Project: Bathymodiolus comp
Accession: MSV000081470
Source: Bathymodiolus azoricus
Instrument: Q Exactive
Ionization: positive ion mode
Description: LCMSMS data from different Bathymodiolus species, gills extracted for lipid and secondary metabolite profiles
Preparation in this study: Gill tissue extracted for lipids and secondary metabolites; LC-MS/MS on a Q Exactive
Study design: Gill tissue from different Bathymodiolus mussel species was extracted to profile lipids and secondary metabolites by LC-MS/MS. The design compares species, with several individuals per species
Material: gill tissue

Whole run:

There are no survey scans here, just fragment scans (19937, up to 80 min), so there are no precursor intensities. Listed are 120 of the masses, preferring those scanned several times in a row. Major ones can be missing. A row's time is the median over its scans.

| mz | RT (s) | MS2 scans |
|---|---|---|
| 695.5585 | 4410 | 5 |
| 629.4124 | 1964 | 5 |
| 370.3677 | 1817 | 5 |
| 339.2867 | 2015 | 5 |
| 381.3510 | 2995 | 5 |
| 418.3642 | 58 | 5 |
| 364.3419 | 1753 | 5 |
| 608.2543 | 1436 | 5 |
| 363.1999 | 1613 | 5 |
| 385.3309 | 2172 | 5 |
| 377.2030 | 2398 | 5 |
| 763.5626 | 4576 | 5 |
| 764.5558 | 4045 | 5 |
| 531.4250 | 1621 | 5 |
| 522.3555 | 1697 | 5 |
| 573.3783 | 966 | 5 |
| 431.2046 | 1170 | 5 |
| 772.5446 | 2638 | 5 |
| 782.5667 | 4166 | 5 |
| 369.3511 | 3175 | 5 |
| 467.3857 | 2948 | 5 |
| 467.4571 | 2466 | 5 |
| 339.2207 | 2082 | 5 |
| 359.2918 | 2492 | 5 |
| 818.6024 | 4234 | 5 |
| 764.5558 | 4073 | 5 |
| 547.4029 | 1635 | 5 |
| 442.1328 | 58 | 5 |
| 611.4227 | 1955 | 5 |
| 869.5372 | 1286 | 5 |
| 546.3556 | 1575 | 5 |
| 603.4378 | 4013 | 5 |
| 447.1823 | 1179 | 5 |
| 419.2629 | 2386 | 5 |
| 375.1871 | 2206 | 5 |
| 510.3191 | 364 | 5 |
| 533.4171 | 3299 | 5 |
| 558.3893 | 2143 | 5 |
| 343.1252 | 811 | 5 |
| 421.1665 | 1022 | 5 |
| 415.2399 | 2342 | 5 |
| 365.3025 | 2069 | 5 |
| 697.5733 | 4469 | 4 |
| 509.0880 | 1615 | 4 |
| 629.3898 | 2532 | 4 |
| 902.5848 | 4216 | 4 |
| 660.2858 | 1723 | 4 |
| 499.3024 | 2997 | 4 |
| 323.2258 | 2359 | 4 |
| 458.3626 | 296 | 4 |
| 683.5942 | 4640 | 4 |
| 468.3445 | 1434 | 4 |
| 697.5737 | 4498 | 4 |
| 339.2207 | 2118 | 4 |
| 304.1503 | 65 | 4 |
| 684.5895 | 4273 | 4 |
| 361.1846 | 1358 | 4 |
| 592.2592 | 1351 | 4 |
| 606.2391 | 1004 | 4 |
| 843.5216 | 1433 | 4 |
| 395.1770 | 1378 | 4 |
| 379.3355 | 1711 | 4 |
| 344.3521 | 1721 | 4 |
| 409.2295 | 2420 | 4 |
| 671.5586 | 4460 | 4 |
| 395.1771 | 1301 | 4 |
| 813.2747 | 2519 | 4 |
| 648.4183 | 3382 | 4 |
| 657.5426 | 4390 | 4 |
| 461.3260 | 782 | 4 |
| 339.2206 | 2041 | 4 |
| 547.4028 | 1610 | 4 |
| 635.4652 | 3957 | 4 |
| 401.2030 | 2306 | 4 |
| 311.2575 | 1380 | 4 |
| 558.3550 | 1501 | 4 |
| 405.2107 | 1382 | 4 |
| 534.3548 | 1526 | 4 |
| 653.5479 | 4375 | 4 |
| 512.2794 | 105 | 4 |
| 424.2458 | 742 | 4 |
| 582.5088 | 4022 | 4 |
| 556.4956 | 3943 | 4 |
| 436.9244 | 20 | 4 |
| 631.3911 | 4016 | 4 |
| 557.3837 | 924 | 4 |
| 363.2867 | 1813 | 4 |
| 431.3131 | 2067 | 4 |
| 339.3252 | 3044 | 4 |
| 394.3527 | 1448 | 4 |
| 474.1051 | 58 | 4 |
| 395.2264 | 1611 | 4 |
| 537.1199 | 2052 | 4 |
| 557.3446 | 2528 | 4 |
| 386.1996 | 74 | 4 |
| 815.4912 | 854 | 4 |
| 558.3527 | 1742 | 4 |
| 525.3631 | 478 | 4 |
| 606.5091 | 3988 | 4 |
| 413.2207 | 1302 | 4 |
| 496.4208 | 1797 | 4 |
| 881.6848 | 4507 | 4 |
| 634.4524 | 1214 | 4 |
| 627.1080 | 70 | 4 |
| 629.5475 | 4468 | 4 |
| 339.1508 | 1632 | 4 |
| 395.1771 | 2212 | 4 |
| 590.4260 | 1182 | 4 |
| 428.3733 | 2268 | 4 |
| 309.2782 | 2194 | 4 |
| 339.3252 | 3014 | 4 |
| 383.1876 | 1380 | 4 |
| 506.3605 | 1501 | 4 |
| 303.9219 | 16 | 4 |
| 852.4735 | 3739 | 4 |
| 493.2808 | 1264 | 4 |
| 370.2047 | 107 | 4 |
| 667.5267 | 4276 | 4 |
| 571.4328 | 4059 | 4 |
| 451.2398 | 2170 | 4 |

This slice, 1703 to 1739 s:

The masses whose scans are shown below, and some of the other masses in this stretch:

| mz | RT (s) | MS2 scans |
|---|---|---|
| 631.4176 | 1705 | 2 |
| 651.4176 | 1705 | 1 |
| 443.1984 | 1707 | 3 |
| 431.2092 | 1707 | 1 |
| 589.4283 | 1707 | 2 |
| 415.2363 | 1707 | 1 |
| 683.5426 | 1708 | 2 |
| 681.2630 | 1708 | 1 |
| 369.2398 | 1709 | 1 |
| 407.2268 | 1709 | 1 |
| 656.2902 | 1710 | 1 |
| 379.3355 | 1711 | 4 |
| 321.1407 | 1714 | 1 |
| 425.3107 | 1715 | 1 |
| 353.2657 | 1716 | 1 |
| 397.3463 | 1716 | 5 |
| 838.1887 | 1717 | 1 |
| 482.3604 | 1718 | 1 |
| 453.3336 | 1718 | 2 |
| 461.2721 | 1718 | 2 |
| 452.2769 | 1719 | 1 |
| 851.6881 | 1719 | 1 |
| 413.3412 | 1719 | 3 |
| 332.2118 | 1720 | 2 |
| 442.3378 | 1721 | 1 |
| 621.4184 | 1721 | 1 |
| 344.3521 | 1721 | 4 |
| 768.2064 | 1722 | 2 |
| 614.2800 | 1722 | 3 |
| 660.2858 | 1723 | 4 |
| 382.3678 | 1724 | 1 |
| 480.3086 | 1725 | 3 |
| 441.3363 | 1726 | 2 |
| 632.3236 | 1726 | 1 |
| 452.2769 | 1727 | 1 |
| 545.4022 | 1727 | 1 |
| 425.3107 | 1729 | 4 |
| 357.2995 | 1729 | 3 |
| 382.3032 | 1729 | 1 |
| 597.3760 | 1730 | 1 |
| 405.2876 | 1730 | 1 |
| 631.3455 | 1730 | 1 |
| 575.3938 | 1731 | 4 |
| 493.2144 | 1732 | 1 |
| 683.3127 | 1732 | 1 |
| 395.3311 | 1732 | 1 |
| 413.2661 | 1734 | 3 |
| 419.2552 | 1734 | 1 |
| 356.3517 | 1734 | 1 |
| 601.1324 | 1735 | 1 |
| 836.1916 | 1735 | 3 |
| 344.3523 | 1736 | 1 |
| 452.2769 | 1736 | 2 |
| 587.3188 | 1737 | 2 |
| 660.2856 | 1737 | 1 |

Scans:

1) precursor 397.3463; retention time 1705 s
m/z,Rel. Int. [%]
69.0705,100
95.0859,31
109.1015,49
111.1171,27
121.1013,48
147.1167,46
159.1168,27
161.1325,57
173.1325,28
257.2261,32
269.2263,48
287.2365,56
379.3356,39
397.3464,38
The ion is C28H45O+. Estimated probability 1.00. Likely class: Steroids and steroid derivatives.
Peak formulas, by exact mass: 69.0705 = C5H9+; 95.0859 = C7H11+; 109.1015 = C8H13+; 111.1171 = C8H15+; 121.1013 = C9H13+; 147.1167 = C11H15+; 159.1168 = C12H15+; 161.1325 = C12H17+; 173.1325 = C13H17+; 257.2261 = C19H29+ (loss of C9H16O); 269.2263 = C20H29+ (loss of C8H16O); 379.3356 = C28H43+ (loss of H2O); 397.3464 = precursor

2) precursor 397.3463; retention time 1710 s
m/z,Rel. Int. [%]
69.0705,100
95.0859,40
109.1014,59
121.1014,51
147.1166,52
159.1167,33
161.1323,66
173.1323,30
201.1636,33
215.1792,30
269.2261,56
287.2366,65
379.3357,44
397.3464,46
The ion is C28H45O+. Estimated probability 1.00.
Peak formulas, by exact mass: 69.0705 = C5H9+; 95.0859 = C7H11+; 109.1014 = C8H13+; 121.1014 = C9H13+; 147.1166 = C11H15+; 159.1167 = C12H15+; 161.1323 = C12H17+; 173.1323 = C13H17+; 201.1636 = C15H21+ (loss of C13H24O); 215.1792 = C16H23+ (loss of C12H22O); 269.2261 = C20H29+ (loss of C8H16O); 379.3357 = C28H43+ (loss of H2O); 397.3464 = precursor

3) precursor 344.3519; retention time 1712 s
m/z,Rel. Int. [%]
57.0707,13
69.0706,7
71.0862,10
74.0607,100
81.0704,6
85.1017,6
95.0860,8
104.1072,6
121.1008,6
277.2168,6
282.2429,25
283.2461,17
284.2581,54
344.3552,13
Ion formula probably C21H46NO2+. Estimated probability 0.51.
Peak formulas, by exact mass: 57.0707 = C4H9+; 69.0706 = C5H9+; 71.0862 = C5H11+; 74.0607 = C3H8NO+; 81.0704 = C6H9+; 85.1017 = C6H13+; 95.0860 = C7H11+; 104.1072 = C5H14NO+; 121.1008 = C9H13+; 344.3552 = precursor

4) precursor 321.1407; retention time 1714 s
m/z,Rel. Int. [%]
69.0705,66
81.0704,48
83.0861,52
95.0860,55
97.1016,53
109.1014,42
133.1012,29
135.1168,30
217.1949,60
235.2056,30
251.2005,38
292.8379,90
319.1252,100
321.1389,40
Small ions: 135.1168 C10H15+, 133.1012 C10H13+, 109.1014 C8H13+, 97.1016 C7H13+, 95.0860 C7H11+, 83.0861 C6H11+, 81.0704 C6H9+, 69.0705 C5H9+. Formula: undetermined. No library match.

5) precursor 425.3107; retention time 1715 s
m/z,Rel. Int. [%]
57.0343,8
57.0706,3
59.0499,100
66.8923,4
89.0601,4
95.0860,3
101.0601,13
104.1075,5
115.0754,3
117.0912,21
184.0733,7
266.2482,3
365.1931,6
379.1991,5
C21H44O8, [M+H]+: PPG (7) or an isomer (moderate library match). CC(O)COC(C)COC(C)COC(C)COC(C)COC(C)COC(C)CO.
Peak formulas, by exact mass: 57.0343 = C3H5O+; 59.0499 = C3H7O+; 89.0601 = C4H9O2+; 115.0754 = C6H11O2+; 117.0912 = C6H13O2+

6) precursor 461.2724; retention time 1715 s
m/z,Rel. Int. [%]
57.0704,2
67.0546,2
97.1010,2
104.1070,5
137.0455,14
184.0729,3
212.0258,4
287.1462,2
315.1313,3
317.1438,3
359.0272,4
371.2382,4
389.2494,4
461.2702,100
Small ions: 104.1070 C5H14NO+, 97.1010 C7H13+, 67.0546 C5H7+, 57.0704 C4H9+. Formula: undetermined. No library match.

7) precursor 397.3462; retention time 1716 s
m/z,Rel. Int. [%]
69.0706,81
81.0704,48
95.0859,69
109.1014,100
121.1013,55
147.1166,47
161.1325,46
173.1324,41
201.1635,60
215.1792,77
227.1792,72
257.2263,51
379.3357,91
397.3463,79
The ion is C28H45O+. Estimated probability 1.00.
Peak formulas, by exact mass: 69.0706 = C5H9+; 81.0704 = C6H9+; 95.0859 = C7H11+; 109.1014 = C8H13+; 121.1013 = C9H13+; 147.1166 = C11H15+; 161.1325 = C12H17+; 173.1324 = C13H17+; 201.1635 = C15H21+ (loss of C13H24O); 215.1792 = C16H23+ (loss of C12H22O); 227.1792 = C17H23+ (loss of C11H22O); 257.2263 = C19H29+ (loss of C9H16O); 379.3357 = C28H43+ (loss of H2O); 397.3463 = precursor

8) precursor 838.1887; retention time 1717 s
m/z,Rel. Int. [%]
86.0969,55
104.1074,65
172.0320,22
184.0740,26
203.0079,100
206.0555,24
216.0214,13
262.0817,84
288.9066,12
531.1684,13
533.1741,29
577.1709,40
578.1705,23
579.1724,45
Small ions: 104.1074 C5H14NO+, 86.0969 C5H12N+. Formula: undetermined. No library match.

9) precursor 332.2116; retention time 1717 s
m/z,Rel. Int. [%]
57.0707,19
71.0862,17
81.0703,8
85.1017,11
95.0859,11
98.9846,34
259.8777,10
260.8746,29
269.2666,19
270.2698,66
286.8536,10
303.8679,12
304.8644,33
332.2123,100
Small ions: 95.0859 C7H11+, 85.1017 C6H13+, 81.0703 C6H9+, 71.0862 C5H11+. Formula: undetermined. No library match.

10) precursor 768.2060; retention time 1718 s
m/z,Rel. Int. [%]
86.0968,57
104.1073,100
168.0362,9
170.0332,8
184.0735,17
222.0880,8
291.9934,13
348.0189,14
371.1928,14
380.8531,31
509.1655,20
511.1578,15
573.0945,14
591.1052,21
Small ions: 104.1073 C5H14NO+, 86.0968 C5H12N+. Formula: undetermined. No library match.

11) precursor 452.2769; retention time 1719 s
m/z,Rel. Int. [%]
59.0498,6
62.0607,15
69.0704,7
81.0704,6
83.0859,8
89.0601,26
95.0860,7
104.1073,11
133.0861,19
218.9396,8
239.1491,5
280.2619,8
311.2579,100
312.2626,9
Level 3: LPE 16:1 | C21H42NO7P | [M+H]+. The chain is known only by its carbons and double bonds.
Peak formulas, by exact mass: 59.0498 = C3H7O+; 62.0607 = C2H8NO+; 69.0704 = C5H9+; 81.0704 = C6H9+; 83.0859 = C6H11+; 89.0601 = C4H9O2+; 95.0860 = C7H11+; 133.0861 = C6H13O3+; 311.2579 = C19H35O3+ (loss of C2H8NO4P)

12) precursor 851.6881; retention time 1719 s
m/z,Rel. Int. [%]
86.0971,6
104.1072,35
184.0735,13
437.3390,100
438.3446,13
Small ions: 104.1072 C5H14NO+, 86.0971 C5H12N+. Formula: undetermined. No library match.

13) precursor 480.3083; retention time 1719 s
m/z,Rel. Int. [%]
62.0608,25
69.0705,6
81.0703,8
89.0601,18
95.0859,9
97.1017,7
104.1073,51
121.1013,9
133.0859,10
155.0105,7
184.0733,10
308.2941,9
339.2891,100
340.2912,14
The ion is C23H47NO7P+. Estimated probability 1.00.
Peak formulas, by exact mass: 62.0608 = C2H8NO+; 69.0705 = C5H9+; 81.0703 = C6H9+; 89.0601 = C4H9O2+; 95.0859 = C7H11+; 97.1017 = C7H13+; 104.1073 = C5H14NO+; 121.1013 = C9H13+; 133.0859 = C6H13O3+; 155.0105 = C3H8O5P+; 184.0733 = C5H15NO4P+; 339.2891 = C21H39O3+ (loss of C2H8NO4P)

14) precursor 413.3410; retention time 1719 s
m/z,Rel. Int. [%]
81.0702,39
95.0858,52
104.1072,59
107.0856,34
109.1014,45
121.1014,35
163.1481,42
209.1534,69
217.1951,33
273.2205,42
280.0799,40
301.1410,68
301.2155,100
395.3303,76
Small ions: 163.1481 C12H19+, 121.1014 C9H13+, 109.1014 C8H13+, 107.0856 C8H11+, 104.1072 C5H14NO+, 95.0858 C7H11+, 81.0702 C6H9+. Formula: undetermined. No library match.

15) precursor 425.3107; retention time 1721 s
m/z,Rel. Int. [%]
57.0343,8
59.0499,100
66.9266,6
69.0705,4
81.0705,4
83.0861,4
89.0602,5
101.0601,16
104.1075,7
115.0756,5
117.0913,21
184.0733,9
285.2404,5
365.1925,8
C21H44O8, [M+H]+: PPG (7) or an isomer (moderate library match). O(CC(C)OCC(C)OCC(C)OCC(C)OCC(C)OCC(C)O)C(C)CO.
Peak formulas, by exact mass: 57.0343 = C3H5O+; 59.0499 = C3H7O+; 89.0602 = C4H9O2+; 115.0756 = C6H11O2+; 117.0913 = C6H13O2+

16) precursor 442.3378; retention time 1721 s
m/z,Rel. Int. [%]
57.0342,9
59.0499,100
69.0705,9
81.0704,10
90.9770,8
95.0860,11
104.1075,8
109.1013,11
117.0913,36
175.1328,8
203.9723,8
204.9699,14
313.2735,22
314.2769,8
Ion formula probably C29H45O3+. What was isolated is the M+1 isotope of that ion. Estimated probability 0.77.

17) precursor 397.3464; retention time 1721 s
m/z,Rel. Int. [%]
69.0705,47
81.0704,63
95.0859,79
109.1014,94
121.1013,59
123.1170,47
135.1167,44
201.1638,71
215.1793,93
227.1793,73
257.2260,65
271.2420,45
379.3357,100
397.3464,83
The ion is C28H45O+. Estimated probability 1.00. Likely class: Steroids and steroid derivatives.
Peak formulas, by exact mass: 69.0705 = C5H9+; 81.0704 = C6H9+; 95.0859 = C7H11+; 109.1014 = C8H13+; 121.1013 = C9H13+; 123.1170 = C9H15+; 135.1167 = C10H15+; 201.1638 = C15H21+ (loss of C13H24O); 215.1793 = C16H23+ (loss of C12H22O); 227.1793 = C17H23+ (loss of C11H22O); 271.2420 = C20H31+ (loss of C8H14O); 379.3357 = C28H43+ (loss of H2O); 397.3464 = precursor

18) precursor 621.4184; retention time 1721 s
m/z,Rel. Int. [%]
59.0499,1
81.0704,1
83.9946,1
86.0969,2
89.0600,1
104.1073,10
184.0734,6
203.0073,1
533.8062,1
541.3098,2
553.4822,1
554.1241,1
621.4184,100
Small ions: 104.1073 C5H14NO+, 89.0600 C4H9O2+, 86.0969 C5H12N+, 81.0704 C6H9+, 59.0499 C3H7O+. Formula: undetermined. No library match.

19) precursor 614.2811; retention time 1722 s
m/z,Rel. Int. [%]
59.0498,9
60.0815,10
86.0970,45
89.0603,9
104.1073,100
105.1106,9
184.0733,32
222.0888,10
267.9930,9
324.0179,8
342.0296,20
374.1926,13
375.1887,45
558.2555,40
Small ions: 104.1073 C5H14NO+, 89.0603 C4H9O2+, 86.0970 C5H12N+, 60.0815 C3H10N+, 59.0498 C3H7O+. Formula: undetermined. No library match.

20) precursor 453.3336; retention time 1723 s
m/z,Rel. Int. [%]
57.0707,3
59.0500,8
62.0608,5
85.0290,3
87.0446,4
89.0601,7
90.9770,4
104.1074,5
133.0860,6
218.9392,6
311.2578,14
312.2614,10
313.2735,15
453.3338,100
Small ions: 133.0860 C6H13O3+, 104.1074 C5H14NO+, 89.0601 C4H9O2+, 87.0446 C4H7O2+, 85.0290 C4H5O2+, 62.0608 C2H8NO+, 57.0707 C4H9+. Formula: undetermined. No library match.

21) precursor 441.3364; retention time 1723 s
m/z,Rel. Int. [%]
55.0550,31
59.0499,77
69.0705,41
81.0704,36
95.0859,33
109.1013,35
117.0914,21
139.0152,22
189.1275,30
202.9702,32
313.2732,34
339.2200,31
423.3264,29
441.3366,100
The ion is C29H45O3+. Estimated probability 0.94.
Peak formulas, by exact mass: 55.0550 = C4H7+; 59.0499 = C3H7O+; 69.0705 = C5H9+; 81.0704 = C6H9+; 95.0859 = C7H11+; 109.1013 = C8H13+; 117.0914 = C6H13O2+; 189.1275 = C13H17O+; 423.3264 = C29H43O2+ (loss of H2O); 441.3366 = precursor

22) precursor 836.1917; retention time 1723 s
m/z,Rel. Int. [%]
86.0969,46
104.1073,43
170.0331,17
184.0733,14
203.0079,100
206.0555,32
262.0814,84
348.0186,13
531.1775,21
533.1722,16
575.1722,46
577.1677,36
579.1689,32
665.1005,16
Small ions: 104.1073 C5H14NO+, 86.0969 C5H12N+. Formula: undetermined. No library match.

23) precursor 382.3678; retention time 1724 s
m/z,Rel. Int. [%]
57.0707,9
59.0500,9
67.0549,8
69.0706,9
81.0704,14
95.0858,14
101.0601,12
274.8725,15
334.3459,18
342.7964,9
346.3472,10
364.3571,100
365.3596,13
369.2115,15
Ion C24H48NO2+, likely [M+H]+ of C24H47NO2; structure open. Estimated probability 0.96.
Peak formulas, by exact mass: 57.0707 = C4H9+; 59.0500 = C3H7O+; 67.0549 = C5H7+; 69.0706 = C5H9+; 81.0704 = C6H9+; 95.0858 = C7H11+; 101.0601 = C5H9O2+; 346.3472 = C24H44N+ (loss of 2 H2O); 364.3571 = C24H46NO+ (loss of H2O)

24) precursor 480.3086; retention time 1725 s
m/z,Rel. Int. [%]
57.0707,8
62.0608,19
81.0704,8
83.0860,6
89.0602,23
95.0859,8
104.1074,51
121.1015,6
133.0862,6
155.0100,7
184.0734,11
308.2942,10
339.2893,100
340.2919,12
The ion is C23H47NO7P+. Estimated probability 1.00. Likely class: Glycerophospholipids.
Peak formulas, by exact mass: 57.0707 = C4H9+; 62.0608 = C2H8NO+; 81.0704 = C6H9+; 83.0860 = C6H11+; 89.0602 = C4H9O2+; 95.0859 = C7H11+; 104.1074 = C5H14NO+; 121.1015 = C9H13+; 133.0862 = C6H13O3+; 155.0100 = C3H8O5P+; 184.0734 = C5H15NO4P+; 339.2893 = C21H39O3+ (loss of C2H8NO4P)

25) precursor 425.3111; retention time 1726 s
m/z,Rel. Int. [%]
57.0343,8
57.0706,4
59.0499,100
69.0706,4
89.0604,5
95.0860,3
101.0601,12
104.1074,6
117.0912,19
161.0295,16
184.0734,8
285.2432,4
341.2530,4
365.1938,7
Formula C21H44O8, ion [M+H]+. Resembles PPG (7) (CC(O)COC(C)COC(C)COC(C)COC(C)COC(C)COC(C)CO) but not peak for peak; possibly an isomer.
Peak formulas, by exact mass: 57.0343 = C3H5O+; 59.0499 = C3H7O+; 89.0604 = C4H9O2+; 117.0912 = C6H13O2+

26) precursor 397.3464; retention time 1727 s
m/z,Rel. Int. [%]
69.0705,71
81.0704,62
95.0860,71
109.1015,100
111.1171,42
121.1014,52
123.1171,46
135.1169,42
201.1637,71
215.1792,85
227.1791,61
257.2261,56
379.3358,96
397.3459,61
The ion is C28H45O+. Estimated probability 1.00. Likely class: Steroids and steroid derivatives.
Peak formulas, by exact mass: 69.0705 = C5H9+; 81.0704 = C6H9+; 95.0860 = C7H11+; 109.1015 = C8H13+; 111.1171 = C8H15+; 121.1014 = C9H13+; 123.1171 = C9H15+; 135.1169 = C10H15+; 201.1637 = C15H21+ (loss of C13H24O); 215.1792 = C16H23+ (loss of C12H22O); 227.1791 = C17H23+ (loss of C11H22O); 257.2261 = C19H29+ (loss of C9H16O); 379.3358 = C28H43+ (loss of H2O); 397.3459 = precursor

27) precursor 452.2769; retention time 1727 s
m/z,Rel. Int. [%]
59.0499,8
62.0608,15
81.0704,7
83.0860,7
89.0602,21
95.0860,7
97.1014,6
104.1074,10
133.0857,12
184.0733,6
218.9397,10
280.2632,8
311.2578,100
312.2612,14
The ion is C21H43NO7P+. Estimated probability 1.00.
Peak formulas, by exact mass: 59.0499 = C3H7O+; 62.0608 = C2H8NO+; 81.0704 = C6H9+; 83.0860 = C6H11+; 89.0602 = C4H9O2+; 95.0860 = C7H11+; 97.1014 = C7H13+; 104.1074 = C5H14NO+; 133.0857 = C6H13O3+; 184.0733 = C5H15NO4P+; 311.2578 = C19H35O3+ (loss of C2H8NO4P)

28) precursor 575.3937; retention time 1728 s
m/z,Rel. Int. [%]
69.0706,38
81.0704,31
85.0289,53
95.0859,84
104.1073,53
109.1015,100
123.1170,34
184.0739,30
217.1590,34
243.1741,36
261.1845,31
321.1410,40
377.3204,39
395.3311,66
The ion is C34H55O7+. Estimated probability 0.95.
Peak formulas, by exact mass: 69.0706 = C5H9+; 81.0704 = C6H9+; 85.0289 = C4H5O2+; 95.0859 = C7H11+; 109.1015 = C8H13+; 123.1170 = C9H15+; 217.1590 = C15H21O+; 243.1741 = C17H23O+; 377.3204 = C28H41+ (loss of C6H14O7); 395.3311 = C28H43O+ (loss of C6H12O6)

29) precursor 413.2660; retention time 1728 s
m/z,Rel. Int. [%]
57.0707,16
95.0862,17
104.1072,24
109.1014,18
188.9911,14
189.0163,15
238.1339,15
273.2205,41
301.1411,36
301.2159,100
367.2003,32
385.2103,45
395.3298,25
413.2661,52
Ion formula probably C24H38NaO4+. Estimated probability 0.64.
Peak formulas, by exact mass: 57.0707 = C4H9+; 95.0862 = C7H11+; 109.1014 = C8H13+; 189.0163 = C8H6NaO4+; 238.1339 = C15H19NaO+•; 273.2205 = C17H30NaO+ (loss of C7H8O3); 301.1411 = C16H22NaO4+ (loss of C8H16); 301.2159 = C20H29O2+ (loss of C4H9NaO2); 413.2661 = precursor

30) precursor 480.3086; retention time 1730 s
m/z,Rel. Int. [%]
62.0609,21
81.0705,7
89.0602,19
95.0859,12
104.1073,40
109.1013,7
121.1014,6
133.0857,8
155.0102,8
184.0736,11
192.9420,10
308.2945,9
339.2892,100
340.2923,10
The ion is C23H47NO7P+. Estimated probability 1.00.
Peak formulas, by exact mass: 62.0609 = C2H8NO+; 81.0705 = C6H9+; 89.0602 = C4H9O2+; 95.0859 = C7H11+; 104.1073 = C5H14NO+; 109.1013 = C8H13+; 121.1014 = C9H13+; 133.0857 = C6H13O3+; 155.0102 = C3H8O5P+; 184.0736 = C5H15NO4P+; 308.2945 = C20H38NO+ (loss of C3H9O6P); 339.2892 = C21H39O3+ (loss of C2H8NO4P)

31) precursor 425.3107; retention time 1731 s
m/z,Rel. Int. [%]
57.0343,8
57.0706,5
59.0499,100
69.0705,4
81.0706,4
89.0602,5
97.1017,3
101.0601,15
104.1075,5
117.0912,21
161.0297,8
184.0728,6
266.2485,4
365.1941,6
PPG (7), CC(O)COC(C)COC(C)COC(C)COC(C)COC(C)COC(C)CO or a close isomer (C21H44O8, [M+H]+). Estimated probability 0.91. Likely class: Organooxygen compounds.
Chance of each structure for C21H44O8 [M+H]+: PPG (7), CC(O)COC(C)COC(C)COC(C)COC(C)COC(C)COC(C)CO, p=0.27; CC(O)COCC(C)OCC(C)OCC(C)OCC(C)OCC(C)OCC(C)O, p=0.06; something else, p=0.67
Peak formulas, by exact mass: 57.0343 = C3H5O+; 57.0706 = C4H9+; 59.0499 = C3H7O+; 89.0602 = C4H9O2+; 101.0601 = C5H9O2+; 117.0912 = C6H13O2+

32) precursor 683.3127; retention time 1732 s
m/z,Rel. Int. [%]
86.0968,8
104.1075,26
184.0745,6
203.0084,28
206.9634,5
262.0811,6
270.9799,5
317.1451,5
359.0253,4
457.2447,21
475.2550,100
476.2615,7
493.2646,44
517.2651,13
Small ions: 104.1075 C5H14NO+, 86.0968 C5H12N+. Formula: undetermined. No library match.

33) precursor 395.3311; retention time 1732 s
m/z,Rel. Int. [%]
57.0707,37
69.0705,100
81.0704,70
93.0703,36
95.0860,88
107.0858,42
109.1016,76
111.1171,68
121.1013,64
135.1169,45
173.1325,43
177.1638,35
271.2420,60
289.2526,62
Ion formula probably C28H43O+. Estimated probability 0.73.
Peak formulas, by exact mass: 57.0707 = C4H9+; 69.0705 = C5H9+; 81.0704 = C6H9+; 93.0703 = C7H9+; 95.0860 = C7H11+; 107.0858 = C8H11+; 109.1016 = C8H13+; 111.1171 = C8H15+; 121.1013 = C9H13+; 135.1169 = C10H15+; 173.1325 = C13H17+; 177.1638 = C13H21+; 271.2420 = C20H31+ (loss of C8H12O); 289.2526 = C20H33O+ (loss of C8H10)

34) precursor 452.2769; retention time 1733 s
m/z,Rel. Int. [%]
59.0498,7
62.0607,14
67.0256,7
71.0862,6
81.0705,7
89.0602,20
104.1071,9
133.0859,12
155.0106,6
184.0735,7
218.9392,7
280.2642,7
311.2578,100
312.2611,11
The ion is C21H43NO7P+. Estimated probability 0.99. Likely class: Glycerophospholipids.
Peak formulas, by exact mass: 59.0498 = C3H7O+; 62.0607 = C2H8NO+; 71.0862 = C5H11+; 81.0705 = C6H9+; 89.0602 = C4H9O2+; 104.1071 = C5H14NO+; 133.0859 = C6H13O3+; 155.0106 = C3H8O5P+; 184.0735 = C5H15NO4P+; 280.2642 = C18H34NO+ (loss of C3H9O6P); 311.2578 = C19H35O3+ (loss of C2H8NO4P)

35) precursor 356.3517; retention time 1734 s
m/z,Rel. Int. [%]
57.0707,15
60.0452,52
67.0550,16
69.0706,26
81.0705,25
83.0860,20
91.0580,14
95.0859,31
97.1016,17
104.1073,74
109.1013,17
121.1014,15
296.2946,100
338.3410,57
Ion C22H46NO2+, likely [M+H]+ of C22H45NO2; structure open. Estimated probability 0.96.
Peak formulas, by exact mass: 57.0707 = C4H9+; 60.0452 = C2H6NO+; 67.0550 = C5H7+; 69.0706 = C5H9+; 81.0705 = C6H9+; 83.0860 = C6H11+; 95.0859 = C7H11+; 97.1016 = C7H13+; 104.1073 = C5H14NO+; 109.1013 = C8H13+; 121.1014 = C9H13+; 296.2946 = C19H38NO+ (loss of C3H8O)

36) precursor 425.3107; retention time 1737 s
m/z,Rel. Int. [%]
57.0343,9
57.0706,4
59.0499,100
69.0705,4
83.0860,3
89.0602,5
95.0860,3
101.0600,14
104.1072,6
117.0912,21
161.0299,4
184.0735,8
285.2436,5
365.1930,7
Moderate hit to PPG (7), C(OC(C)COC(C)COC(C)CO)C(C)OCC(C)OCC(C)OCC(C)O; C21H44O8 as [M+H]+. The formula is firmer than the structure.
Peak formulas, by exact mass: 57.0343 = C3H5O+; 59.0499 = C3H7O+; 89.0602 = C4H9O2+; 117.0912 = C6H13O2+

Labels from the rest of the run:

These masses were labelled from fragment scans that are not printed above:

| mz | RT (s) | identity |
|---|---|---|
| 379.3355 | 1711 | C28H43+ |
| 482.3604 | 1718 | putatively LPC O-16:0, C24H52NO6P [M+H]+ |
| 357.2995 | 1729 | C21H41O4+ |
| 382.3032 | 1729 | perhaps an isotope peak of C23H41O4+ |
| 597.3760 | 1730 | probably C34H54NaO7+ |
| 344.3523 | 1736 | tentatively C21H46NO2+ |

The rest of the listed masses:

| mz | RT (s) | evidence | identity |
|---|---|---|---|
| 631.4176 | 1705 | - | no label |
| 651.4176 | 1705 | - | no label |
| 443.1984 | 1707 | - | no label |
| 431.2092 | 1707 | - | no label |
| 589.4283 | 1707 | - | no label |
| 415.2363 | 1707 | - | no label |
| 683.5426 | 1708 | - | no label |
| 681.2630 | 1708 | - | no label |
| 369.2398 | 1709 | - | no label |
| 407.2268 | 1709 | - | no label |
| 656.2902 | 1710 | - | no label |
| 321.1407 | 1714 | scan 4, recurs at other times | no label (perhaps background, or a peak's tail) |
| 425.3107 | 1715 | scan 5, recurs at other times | tentatively PPG (7) or an isomer, C21H44O8 [M+H]+, usually a lab contaminant (perhaps background, or a peak's tail) |
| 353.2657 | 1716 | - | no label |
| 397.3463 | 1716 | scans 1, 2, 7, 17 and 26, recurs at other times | C28H45O+ (perhaps background, or a peak's tail) |
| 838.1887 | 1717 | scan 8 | no label |
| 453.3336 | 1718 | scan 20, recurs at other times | no label (perhaps background, or a peak's tail) |
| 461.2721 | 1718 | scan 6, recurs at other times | no label (perhaps background, or a peak's tail) |
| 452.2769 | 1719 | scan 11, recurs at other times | LPE 16:1, C21H42NO7P [M+H]+ (perhaps background, or a peak's tail) |
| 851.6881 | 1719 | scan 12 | no label |
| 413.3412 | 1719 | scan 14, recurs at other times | no label (perhaps background, or a peak's tail) |
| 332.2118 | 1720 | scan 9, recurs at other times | no label (perhaps background, or a peak's tail) |
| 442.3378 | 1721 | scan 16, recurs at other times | perhaps an isotope peak of C29H45O3+ (perhaps background, or a peak's tail) |
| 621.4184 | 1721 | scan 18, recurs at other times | no label (perhaps background, or a peak's tail) |
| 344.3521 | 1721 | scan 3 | tentatively C21H46NO2+ |
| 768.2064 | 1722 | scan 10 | no label |
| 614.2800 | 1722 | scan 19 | no label |
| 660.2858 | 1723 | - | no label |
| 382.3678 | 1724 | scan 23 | probably C24H47NO2 [M+H]+ |
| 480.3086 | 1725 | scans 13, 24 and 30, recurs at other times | C23H47NO7P+ (perhaps background, or a peak's tail) |
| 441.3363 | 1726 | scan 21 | C29H45O3+ |
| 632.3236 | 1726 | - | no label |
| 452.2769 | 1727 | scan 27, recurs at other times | C21H43NO7P+ (perhaps background, or a peak's tail) |
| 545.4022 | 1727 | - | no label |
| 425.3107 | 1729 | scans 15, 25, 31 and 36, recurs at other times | PPG (7) or an isomer, C21H44O8 [M+H]+, usually a lab contaminant (perhaps background, or a peak's tail) |
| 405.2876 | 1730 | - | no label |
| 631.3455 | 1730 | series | likely an ethoxylated polymer, in a series with steps of C2H4O |
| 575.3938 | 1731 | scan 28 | C34H55O7+ |
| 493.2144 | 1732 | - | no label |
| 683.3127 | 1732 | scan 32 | no label |
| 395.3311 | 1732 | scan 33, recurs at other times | tentatively C28H43O+ (perhaps background, or a peak's tail) |
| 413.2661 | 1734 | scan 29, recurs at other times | tentatively C24H38NaO4+ (perhaps background, or a peak's tail) |
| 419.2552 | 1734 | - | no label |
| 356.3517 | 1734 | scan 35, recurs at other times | probably C22H45NO2 [M+H]+ (perhaps background, or a peak's tail) |
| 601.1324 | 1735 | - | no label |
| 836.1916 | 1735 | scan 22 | no label |
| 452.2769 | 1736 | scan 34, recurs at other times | C21H43NO7P+ (perhaps background, or a peak's tail) |
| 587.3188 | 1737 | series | likely an ethoxylated polymer, in a series with steps of C2H4O |
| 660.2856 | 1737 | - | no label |